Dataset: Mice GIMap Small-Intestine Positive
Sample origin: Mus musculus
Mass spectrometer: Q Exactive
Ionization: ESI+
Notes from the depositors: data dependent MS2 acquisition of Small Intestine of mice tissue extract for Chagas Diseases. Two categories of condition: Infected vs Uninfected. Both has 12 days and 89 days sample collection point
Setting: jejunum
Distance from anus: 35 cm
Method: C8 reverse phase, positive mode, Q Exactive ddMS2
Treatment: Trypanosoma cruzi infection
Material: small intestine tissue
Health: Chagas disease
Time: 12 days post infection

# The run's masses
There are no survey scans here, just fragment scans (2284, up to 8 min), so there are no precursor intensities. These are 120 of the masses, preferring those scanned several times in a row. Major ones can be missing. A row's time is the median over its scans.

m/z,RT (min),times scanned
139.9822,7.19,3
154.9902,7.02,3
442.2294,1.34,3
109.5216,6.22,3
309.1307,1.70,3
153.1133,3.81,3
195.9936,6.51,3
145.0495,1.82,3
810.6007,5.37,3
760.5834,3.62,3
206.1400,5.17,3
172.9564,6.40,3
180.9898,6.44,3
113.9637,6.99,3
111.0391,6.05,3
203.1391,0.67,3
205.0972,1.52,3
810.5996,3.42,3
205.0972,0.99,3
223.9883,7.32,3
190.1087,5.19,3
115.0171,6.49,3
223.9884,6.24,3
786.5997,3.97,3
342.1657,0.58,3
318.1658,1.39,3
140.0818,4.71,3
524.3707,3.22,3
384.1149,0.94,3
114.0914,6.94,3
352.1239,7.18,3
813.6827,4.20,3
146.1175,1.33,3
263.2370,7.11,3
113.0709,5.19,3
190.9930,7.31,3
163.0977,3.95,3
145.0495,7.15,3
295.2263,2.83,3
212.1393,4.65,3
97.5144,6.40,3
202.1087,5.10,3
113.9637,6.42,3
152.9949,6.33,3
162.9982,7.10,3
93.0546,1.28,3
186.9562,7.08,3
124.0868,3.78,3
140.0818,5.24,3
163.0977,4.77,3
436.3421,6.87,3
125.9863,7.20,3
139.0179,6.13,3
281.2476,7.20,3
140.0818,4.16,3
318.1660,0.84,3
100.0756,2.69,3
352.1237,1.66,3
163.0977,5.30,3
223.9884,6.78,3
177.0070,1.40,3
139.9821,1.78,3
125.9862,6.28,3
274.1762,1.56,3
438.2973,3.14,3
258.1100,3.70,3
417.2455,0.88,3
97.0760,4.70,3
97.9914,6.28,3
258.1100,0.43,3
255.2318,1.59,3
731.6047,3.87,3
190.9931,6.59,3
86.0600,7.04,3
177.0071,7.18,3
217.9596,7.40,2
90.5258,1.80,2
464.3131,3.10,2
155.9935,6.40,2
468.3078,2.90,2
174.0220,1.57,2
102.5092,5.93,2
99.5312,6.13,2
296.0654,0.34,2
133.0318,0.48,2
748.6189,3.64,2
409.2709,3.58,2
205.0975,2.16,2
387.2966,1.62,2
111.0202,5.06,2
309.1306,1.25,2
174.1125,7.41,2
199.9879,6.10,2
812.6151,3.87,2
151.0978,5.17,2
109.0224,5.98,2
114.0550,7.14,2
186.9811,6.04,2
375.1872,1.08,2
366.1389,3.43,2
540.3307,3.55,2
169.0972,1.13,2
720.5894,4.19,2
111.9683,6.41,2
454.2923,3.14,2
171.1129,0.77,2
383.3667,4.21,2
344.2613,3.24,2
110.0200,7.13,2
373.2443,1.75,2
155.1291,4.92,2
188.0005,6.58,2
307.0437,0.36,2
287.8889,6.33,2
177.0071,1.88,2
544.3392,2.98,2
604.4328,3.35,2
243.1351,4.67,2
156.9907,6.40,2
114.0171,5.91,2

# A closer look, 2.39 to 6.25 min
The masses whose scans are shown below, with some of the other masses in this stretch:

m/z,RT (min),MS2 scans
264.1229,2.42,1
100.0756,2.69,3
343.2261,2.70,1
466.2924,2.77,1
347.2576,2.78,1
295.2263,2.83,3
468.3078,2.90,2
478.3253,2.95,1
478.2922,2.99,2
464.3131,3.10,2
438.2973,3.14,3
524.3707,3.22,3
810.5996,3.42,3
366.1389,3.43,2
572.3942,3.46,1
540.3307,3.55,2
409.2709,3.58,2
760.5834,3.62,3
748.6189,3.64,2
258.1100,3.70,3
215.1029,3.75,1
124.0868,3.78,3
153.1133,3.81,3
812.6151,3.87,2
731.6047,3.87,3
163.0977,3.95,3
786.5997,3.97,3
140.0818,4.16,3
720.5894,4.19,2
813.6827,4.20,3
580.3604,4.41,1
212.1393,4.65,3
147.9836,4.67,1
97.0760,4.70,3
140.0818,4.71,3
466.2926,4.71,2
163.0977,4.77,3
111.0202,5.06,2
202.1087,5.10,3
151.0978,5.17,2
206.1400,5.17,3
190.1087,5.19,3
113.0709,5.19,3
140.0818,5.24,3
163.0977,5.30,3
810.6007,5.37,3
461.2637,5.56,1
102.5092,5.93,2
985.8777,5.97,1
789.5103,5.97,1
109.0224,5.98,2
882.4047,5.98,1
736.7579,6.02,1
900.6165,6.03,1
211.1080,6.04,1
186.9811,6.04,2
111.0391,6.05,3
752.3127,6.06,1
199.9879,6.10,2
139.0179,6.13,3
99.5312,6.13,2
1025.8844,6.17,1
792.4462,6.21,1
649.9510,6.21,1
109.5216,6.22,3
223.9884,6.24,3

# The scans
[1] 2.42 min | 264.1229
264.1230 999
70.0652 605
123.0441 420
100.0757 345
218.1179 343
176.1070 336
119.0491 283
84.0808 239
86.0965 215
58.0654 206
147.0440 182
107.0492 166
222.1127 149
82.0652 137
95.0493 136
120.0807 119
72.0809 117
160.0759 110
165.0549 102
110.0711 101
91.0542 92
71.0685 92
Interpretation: The ion is C14H18NO4+. Estimated probability 1.00. Class: Carboxylic acids and derivatives.
Peak formulas, by exact mass:
  264.1230 C14H18NO4+ (precursor)
  222.1127 C12H16NO3+ (C2H2O lost)
  218.1179 C13H16NO2+ (CH2O2 lost)
  176.1070 C11H14NO+ (C3H4O3 lost)
  165.0549 C9H9O3+ (C5H9NO lost)
  160.0759 C10H10NO+
  147.0440 C9H7O2+
  123.0441 C7H7O2+
  120.0807 C8H10N+
  119.0491 C8H7O+
  107.0492 C7H7O+
  100.0757 C5H10NO+
  95.0493 C6H7O+
  91.0542 C7H7+
  86.0965 C5H12N+
  84.0808 C5H10N+
  82.0652 C5H8N+
  72.0809 C4H10N+
  70.0652 C4H8N+
  58.0654 C3H8N+

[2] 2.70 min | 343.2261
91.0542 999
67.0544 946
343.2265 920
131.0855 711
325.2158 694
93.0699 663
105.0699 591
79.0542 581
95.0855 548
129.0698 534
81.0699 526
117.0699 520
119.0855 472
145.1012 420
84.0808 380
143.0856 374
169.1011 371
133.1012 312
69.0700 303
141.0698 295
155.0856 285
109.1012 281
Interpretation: Neutral losses: H2O to 325.2158. Small ions: 169.1011 C13H13+, 155.0856 C12H11+, 145.1012 C11H13+, 143.0856 C11H11+, 141.0698 C11H9+, 133.1012 C10H13+, 131.0855 C10H11+, 129.0698 C10H9+, 119.0855 C9H11+, 117.0699 C9H9+, 109.1012 C8H13+, 105.0699 C8H9+, 95.0855 C7H11+, 93.0699 C7H9+, 91.0542 C7H7+, 84.0808 C5H10N+, 81.0699 C6H9+, 79.0542 C6H7+, 69.0700 C5H9+, 67.0544 C5H7+.

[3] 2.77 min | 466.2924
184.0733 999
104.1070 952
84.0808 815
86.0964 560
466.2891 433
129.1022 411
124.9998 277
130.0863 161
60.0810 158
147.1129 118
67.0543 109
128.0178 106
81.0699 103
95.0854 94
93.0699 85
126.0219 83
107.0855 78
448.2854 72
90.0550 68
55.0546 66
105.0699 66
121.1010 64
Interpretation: [M+H]+ of LPC 14:1, C22H44NO7P (rule-based lipid annotation).
Peak formulas, by exact mass:
  466.2891 C22H45NO7P+ (precursor)
  184.0733 C5H15NO4P+
  130.0863 C6H12NO2+
  124.9998 C2H6O4P+
  121.1010 C9H13+
  107.0855 C8H11+
  105.0699 C8H9+
  104.1070 C5H14NO+
  95.0854 C7H11+
  93.0699 C7H9+
  90.0550 C3H8NO2+
  86.0964 C5H12N+
  84.0808 C5H10N+
  81.0699 C6H9+
  67.0543 C5H7+
  60.0810 C3H10N+
  55.0546 C4H7+

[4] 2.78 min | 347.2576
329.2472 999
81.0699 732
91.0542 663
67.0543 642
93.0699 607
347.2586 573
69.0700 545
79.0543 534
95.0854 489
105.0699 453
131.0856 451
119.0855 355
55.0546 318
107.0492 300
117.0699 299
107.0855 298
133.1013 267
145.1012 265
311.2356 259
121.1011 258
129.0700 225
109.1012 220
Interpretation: Neutral losses: H2O to 329.2472, 2 H2O to 311.2356. Small ions: 145.1012 C11H13+, 133.1013 C10H13+, 131.0856 C10H11+, 129.0700 C10H9+, 121.1011 C9H13+, 119.0855 C9H11+, 117.0699 C9H9+, 109.1012 C8H13+, 107.0855 C8H11+, 107.0492 C7H7O+, 105.0699 C8H9+, 95.0854 C7H11+, 93.0699 C7H9+, 91.0542 C7H7+, 81.0699 C6H9+, 79.0543 C6H7+, 69.0700 C5H9+, 67.0543 C5H7+, 55.0546 C4H7+.

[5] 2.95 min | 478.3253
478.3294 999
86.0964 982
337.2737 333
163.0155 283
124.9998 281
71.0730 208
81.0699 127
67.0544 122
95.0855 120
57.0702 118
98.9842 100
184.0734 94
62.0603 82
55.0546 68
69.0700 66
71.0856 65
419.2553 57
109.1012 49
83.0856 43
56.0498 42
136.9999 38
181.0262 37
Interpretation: Small ions: 109.1012 C8H13+, 95.0855 C7H11+, 86.0964 C5H12N+, 81.0699 C6H9+, 71.0856 C5H11+, 69.0700 C5H9+, 67.0544 C5H7+, 62.0603 C2H8NO+, 57.0702 C4H9+, 55.0546 C4H7+.

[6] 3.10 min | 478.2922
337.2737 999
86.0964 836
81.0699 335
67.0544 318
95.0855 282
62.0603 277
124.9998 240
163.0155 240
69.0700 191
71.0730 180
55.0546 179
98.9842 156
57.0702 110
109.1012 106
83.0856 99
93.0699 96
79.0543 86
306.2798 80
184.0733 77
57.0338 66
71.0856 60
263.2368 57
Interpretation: Best ion formula, uncertain: C23H45NO7P+. Estimated probability 0.77.
Peak formulas, by exact mass:
  337.2737 C21H37O3+
  306.2798 C20H36NO+
  263.2368 C18H31O+
  184.0733 C5H15NO4P+
  163.0155 C5H8O4P+
  124.9998 C2H6O4P+
  109.1012 C8H13+
  98.9842 H4O4P+
  95.0855 C7H11+
  93.0699 C7H9+
  86.0964 C5H12N+
  83.0856 C6H11+
  81.0699 C6H9+
  79.0543 C6H7+
  71.0856 C5H11+
  69.0700 C5H9+
  67.0544 C5H7+
  62.0603 C2H8NO+
  57.0702 C4H9+
  57.0338 C3H5O+
  55.0546 C4H7+

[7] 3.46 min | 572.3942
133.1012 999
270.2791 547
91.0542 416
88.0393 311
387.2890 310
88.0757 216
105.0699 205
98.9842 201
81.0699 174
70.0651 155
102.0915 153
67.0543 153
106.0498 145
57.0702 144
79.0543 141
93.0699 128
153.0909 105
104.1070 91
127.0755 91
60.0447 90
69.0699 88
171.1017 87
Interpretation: Ranked ion formulas (unconfirmed): C34H54NO6+, score 0.85. If C34H54NO6+: assigned product ions: 387.2890 C25H39O3+, 270.2791 C17H36NO+, 171.1017 C9H15O3+, 153.0909 C9H13O2+, 133.1012 C10H13+, 127.0755 C7H11O2+, 105.0699 C8H9+, 93.0699 C7H9+, 91.0542 C7H7+, 81.0699 C6H9+, 79.0543 C6H7+, 69.0699 C5H9+, 67.0543 C5H7+, 57.0702 C4H9+.

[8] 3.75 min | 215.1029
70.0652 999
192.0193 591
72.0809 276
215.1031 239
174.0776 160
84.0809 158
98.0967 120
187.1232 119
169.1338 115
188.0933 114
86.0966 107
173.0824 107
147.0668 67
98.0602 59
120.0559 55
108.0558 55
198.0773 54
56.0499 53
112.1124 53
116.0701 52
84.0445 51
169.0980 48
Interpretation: Likely formula C9H14N2O4 ([M+H]+, ion C9H15N2O4+). This scan alone may not settle the call. Estimated probability 0.88.
Peak formulas, by exact mass:
  215.1031 C9H15N2O4+ (precursor)
  169.0980 C8H13N2O2+ (CH2O2 lost)
  116.0701 C5H10NO2+ (C4H5NO2 lost)
  112.1124 C7H14N+
  98.0967 C6H12N+
  98.0602 C5H8NO+
  86.0966 C5H12N+
  84.0809 C5H10N+
  84.0445 C4H6NO+
  72.0809 C4H10N+
  70.0652 C4H8N+
  56.0499 C3H6N+

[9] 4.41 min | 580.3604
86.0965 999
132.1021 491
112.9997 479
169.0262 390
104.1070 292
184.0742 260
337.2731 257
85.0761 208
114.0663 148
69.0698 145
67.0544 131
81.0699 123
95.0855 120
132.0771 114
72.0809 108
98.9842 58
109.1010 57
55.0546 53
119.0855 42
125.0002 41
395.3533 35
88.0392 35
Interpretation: Small ions: 132.1021 C6H14NO2+, 114.0663 C4H8N3O+, 109.1010 C8H13+, 104.1070 C5H14NO+, 95.0855 C7H11+, 86.0965 C5H12N+, 85.0761 C4H9N2+, 81.0699 C6H9+, 72.0809 C4H10N+, 69.0698 C5H9+, 67.0544 C5H7+, 55.0546 C4H7+.

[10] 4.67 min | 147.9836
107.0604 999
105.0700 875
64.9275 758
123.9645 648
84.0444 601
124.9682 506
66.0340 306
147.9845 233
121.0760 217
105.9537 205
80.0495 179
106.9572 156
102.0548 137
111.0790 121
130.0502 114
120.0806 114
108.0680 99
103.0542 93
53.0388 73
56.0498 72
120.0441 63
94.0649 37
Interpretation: Reads as inorganic or metal-containing ion. Estimated probability 0.80.

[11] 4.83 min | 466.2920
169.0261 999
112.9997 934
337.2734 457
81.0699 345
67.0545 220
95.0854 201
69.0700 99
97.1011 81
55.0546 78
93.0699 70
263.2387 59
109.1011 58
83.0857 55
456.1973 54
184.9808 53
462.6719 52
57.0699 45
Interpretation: [M+NH4]+ of C22H41O7P; a weak lead is CCCCCC=CCC=CCCCCCCCC(=O)OCC(O)COP(=O)(O)OC or something close to it. Estimated probability 0.59.
Peak formulas, by exact mass:
  337.2734 C21H37O3+
  169.0261 C4H10O5P+
  112.9997 CH6O4P+
  109.1011 C8H13+
  97.1011 C7H13+
  95.0854 C7H11+
  93.0699 C7H9+
  83.0857 C6H11+
  81.0699 C6H9+
  69.0700 C5H9+
  67.0545 C5H7+
  57.0699 C4H9+
  55.0546 C4H7+

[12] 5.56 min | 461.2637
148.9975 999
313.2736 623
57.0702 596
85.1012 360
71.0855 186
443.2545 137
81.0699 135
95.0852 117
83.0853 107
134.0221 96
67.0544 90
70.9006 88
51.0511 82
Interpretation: Neutral losses: H2O to 443.2545. Ranked ion formulas (unconfirmed): C21H43NaO7P+, score 0.54; C25H37N2O6+, score 0.43. If right, neutral C21H43O7P, [M+Na]+. If C21H43NaO7P+: peaks explained: 443.2545 C21H41NaO6P+, 313.2736 C19H37O3+, 148.9975 C2H7NaO4P+, 95.0852 C7H11+, 85.1012 C6H13+, 83.0853 C6H11+, 81.0699 C6H9+, 71.0855 C5H11+, 67.0544 C5H7+, 57.0702 C4H9+.

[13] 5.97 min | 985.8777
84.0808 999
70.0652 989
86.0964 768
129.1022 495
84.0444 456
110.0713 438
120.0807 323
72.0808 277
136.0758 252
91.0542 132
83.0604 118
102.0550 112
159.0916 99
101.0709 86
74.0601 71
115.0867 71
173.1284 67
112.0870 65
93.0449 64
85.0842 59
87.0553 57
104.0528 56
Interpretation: Small ions: 173.1284 C8H17N2O2+, 159.0916 C10H11N2+, 136.0758 C8H10NO+, 129.1022 C6H13N2O+, 120.0807 C8H10N+, 115.0867 C5H11N2O+, 112.0870 C5H10N3+, 110.0713 C5H8N3+, 102.0550 C4H8NO2+, 101.0709 C4H9N2O+, 93.0449 C5H5N2+, 91.0542 C7H7+, 87.0553 C3H7N2O+, 86.0964 C5H12N+, 84.0808 C5H10N+, 84.0444 C4H6NO+, 83.0604 C4H7N2+, 74.0601 C3H8NO+, 72.0808 C4H10N+, 70.0652 C4H8N+.

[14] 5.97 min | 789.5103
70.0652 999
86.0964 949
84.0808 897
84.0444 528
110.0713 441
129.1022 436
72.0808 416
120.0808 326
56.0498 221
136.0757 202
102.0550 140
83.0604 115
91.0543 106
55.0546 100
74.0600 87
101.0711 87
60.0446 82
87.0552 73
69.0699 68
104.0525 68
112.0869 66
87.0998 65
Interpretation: Small ions: 136.0757 C8H10NO+, 129.1022 C6H13N2O+, 120.0808 C8H10N+, 112.0869 C5H10N3+, 110.0713 C5H8N3+, 102.0550 C4H8NO2+, 101.0711 C4H9N2O+, 91.0543 C7H7+, 87.0552 C3H7N2O+, 86.0964 C5H12N+, 84.0808 C5H10N+, 84.0444 C4H6NO+, 83.0604 C4H7N2+, 74.0600 C3H8NO+, 72.0808 C4H10N+, 70.0652 C4H8N+, 69.0699 C5H9+, 60.0446 C2H6NO+, 56.0498 C3H6N+, 55.0546 C4H7+.

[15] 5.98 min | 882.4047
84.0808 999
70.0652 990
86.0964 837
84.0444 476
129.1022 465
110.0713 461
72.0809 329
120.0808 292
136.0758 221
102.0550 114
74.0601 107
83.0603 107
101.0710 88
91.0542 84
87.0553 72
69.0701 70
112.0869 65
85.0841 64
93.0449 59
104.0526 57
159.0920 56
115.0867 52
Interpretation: Small ions: 159.0920 C10H11N2+, 136.0758 C8H10NO+, 129.1022 C6H13N2O+, 120.0808 C8H10N+, 115.0867 C5H11N2O+, 112.0869 C5H10N3+, 110.0713 C5H8N3+, 102.0550 C4H8NO2+, 101.0710 C4H9N2O+, 93.0449 C5H5N2+, 91.0542 C7H7+, 87.0553 C3H7N2O+, 86.0964 C5H12N+, 84.0808 C5H10N+, 84.0444 C4H6NO+, 83.0603 C4H7N2+, 74.0601 C3H8NO+, 72.0809 C4H10N+, 70.0652 C4H8N+, 69.0701 C5H9+.

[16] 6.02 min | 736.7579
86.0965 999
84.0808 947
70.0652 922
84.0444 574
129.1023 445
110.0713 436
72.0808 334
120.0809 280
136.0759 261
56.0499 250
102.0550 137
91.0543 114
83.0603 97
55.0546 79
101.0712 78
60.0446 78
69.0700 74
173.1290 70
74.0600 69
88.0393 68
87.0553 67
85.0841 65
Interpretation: Small ions: 136.0759 C8H10NO+, 129.1023 C6H13N2O+, 120.0809 C8H10N+, 110.0713 C5H8N3+, 102.0550 C4H8NO2+, 101.0712 C4H9N2O+, 91.0543 C7H7+, 88.0393 C3H6NO2+, 87.0553 C3H7N2O+, 86.0965 C5H12N+, 84.0808 C5H10N+, 84.0444 C4H6NO+, 83.0603 C4H7N2+, 74.0600 C3H8NO+, 72.0808 C4H10N+, 70.0652 C4H8N+, 69.0700 C5H9+, 60.0446 C2H6NO+, 56.0499 C3H6N+, 55.0546 C4H7+.

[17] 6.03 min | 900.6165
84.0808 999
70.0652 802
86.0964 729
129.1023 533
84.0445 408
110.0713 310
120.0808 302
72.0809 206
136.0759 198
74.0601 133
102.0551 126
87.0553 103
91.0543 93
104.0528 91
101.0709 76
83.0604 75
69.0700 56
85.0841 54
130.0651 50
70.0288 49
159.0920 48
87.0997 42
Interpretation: Small ions: 136.0759 C8H10NO+, 130.0651 C9H8N+, 129.1023 C6H13N2O+, 120.0808 C8H10N+, 110.0713 C5H8N3+, 102.0551 C4H8NO2+, 101.0709 C4H9N2O+, 91.0543 C7H7+, 87.0553 C3H7N2O+, 86.0964 C5H12N+, 84.0808 C5H10N+, 84.0445 C4H6NO+, 83.0604 C4H7N2+, 74.0601 C3H8NO+, 72.0809 C4H10N+, 70.0652 C4H8N+, 69.0700 C5H9+.

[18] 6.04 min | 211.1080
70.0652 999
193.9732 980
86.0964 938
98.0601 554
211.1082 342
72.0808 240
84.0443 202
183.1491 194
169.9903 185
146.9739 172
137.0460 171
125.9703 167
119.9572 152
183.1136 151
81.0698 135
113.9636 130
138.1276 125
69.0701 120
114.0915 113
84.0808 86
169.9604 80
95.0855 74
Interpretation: Best ion formula, uncertain: C10H15N2O3+. Estimated probability 0.69.
Peak formulas, by exact mass:
  211.1082 C10H15N2O3+ (precursor)
  183.1136 C9H15N2O2+ (CO lost)
  114.0915 C6H12NO+ (C4H3NO2 lost)
  98.0601 C5H8NO+
  95.0855 C7H11+
  86.0964 C5H12N+
  84.0808 C5H10N+
  84.0443 C4H6NO+
  81.0698 C6H9+
  72.0808 C4H10N+
  70.0652 C4H8N+
  69.0701 C5H9+

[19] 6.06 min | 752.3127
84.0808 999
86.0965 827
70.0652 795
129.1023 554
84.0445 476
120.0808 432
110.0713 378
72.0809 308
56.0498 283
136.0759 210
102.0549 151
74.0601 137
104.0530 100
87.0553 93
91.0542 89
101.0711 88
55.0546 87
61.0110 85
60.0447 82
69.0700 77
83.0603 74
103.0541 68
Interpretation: Small ions: 136.0759 C8H10NO+, 129.1023 C6H13N2O+, 120.0808 C8H10N+, 110.0713 C5H8N3+, 103.0541 C8H7+, 102.0549 C4H8NO2+, 101.0711 C4H9N2O+, 91.0542 C7H7+, 87.0553 C3H7N2O+, 86.0965 C5H12N+, 84.0808 C5H10N+, 84.0445 C4H6NO+, 83.0603 C4H7N2+, 74.0601 C3H8NO+, 72.0809 C4H10N+, 70.0652 C4H8N+, 69.0700 C5H9+, 60.0447 C2H6NO+, 56.0498 C3H6N+, 55.0546 C4H7+. Ranked ion formulas (unconfirmed): C38H50N5O7S2+, score 0.11.

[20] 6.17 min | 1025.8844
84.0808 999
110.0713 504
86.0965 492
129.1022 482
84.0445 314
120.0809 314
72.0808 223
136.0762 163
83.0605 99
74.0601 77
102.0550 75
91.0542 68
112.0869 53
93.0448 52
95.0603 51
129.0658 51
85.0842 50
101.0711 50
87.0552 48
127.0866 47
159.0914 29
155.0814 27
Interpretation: Small ions: 136.0762 C8H10NO+, 129.1022 C6H13N2O+, 129.0658 C5H9N2O2+, 120.0809 C8H10N+, 112.0869 C5H10N3+, 110.0713 C5H8N3+, 102.0550 C4H8NO2+, 95.0603 C5H7N2+, 93.0448 C5H5N2+, 91.0542 C7H7+, 86.0965 C5H12N+, 84.0808 C5H10N+, 84.0445 C4H6NO+, 83.0605 C4H7N2+, 74.0601 C3H8NO+, 72.0808 C4H10N+.

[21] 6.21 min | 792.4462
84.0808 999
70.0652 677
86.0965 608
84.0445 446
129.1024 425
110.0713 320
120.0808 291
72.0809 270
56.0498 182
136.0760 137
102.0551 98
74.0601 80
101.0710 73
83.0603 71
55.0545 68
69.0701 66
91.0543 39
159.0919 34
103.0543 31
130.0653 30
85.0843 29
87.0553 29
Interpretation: Small ions: 136.0760 C8H10NO+, 129.1024 C6H13N2O+, 120.0808 C8H10N+, 110.0713 C5H8N3+, 102.0551 C4H8NO2+, 101.0710 C4H9N2O+, 86.0965 C5H12N+, 84.0808 C5H10N+, 84.0445 C4H6NO+, 83.0603 C4H7N2+, 74.0601 C3H8NO+, 72.0809 C4H10N+, 70.0652 C4H8N+, 69.0701 C5H9+, 56.0498 C3H6N+, 55.0545 C4H7+.

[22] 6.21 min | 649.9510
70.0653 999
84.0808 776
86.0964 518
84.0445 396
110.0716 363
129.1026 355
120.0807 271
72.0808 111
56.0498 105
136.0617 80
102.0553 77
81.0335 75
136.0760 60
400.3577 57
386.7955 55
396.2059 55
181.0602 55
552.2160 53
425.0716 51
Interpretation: Small ions: 136.0760 C8H10NO+, 136.0617 C5H6N5+, 129.1026 C6H13N2O+, 120.0807 C8H10N+, 102.0553 C4H8NO2+, 86.0964 C5H12N+, 84.0808 C5H10N+, 84.0445 C4H6NO+, 81.0335 C5H5O+, 72.0808 C4H10N+, 70.0653 C4H8N+, 56.0498 C3H6N+.

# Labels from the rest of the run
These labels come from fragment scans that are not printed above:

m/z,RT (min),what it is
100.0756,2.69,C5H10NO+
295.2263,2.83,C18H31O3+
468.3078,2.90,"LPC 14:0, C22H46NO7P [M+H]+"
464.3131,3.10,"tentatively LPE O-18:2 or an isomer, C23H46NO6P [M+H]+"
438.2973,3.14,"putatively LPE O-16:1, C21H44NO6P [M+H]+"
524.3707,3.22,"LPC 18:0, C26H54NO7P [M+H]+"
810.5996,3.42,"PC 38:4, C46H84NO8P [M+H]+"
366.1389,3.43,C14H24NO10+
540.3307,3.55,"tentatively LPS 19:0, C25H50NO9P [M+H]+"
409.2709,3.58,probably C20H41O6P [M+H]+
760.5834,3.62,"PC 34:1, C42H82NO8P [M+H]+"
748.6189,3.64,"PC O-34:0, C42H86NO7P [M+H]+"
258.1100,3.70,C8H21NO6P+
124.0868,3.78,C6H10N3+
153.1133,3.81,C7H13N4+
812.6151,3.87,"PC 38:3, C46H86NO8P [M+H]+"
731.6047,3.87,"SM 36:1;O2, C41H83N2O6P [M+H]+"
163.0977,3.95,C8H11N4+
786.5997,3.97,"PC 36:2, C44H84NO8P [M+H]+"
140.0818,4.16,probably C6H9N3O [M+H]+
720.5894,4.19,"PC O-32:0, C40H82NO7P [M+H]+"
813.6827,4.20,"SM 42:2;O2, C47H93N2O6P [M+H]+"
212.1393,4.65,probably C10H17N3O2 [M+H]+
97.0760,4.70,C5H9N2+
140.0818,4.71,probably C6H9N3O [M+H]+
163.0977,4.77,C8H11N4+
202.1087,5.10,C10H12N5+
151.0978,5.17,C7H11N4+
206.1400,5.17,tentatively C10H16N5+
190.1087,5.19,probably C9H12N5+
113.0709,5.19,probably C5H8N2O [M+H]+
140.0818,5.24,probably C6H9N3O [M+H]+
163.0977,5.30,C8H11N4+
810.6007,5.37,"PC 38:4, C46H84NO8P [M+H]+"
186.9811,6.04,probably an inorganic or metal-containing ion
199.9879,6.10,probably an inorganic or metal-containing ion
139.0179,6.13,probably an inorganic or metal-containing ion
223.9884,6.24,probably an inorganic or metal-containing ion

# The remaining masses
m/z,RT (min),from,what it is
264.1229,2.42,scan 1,C14H18NO4+
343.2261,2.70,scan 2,unassigned
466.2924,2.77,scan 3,"LPC 14:1, C22H44NO7P [M+H]+"
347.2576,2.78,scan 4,unassigned
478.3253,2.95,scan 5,unassigned
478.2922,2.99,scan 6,tentatively C23H45NO7P+
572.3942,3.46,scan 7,unassigned
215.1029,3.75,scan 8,probably C9H14N2O4 [M+H]+
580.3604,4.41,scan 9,unassigned
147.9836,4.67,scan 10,probably an inorganic or metal-containing ion
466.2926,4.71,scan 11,"tentatively CCCCCC=CCC=CCCCCCCCC(=O)OCC(O)COP(=O)(O)OC or an isomer, C22H41O7P [M+NH4]+"
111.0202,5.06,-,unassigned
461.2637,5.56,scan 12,unassigned
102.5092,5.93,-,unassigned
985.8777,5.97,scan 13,unassigned
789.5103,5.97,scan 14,unassigned
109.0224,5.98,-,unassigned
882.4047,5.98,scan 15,unassigned
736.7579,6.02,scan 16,unassigned
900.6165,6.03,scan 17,unassigned
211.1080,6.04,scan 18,tentatively C10H15N2O3+
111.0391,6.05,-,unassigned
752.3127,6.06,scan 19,unassigned
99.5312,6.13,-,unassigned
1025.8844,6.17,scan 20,unassigned
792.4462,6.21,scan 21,unassigned
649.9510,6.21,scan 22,unassigned
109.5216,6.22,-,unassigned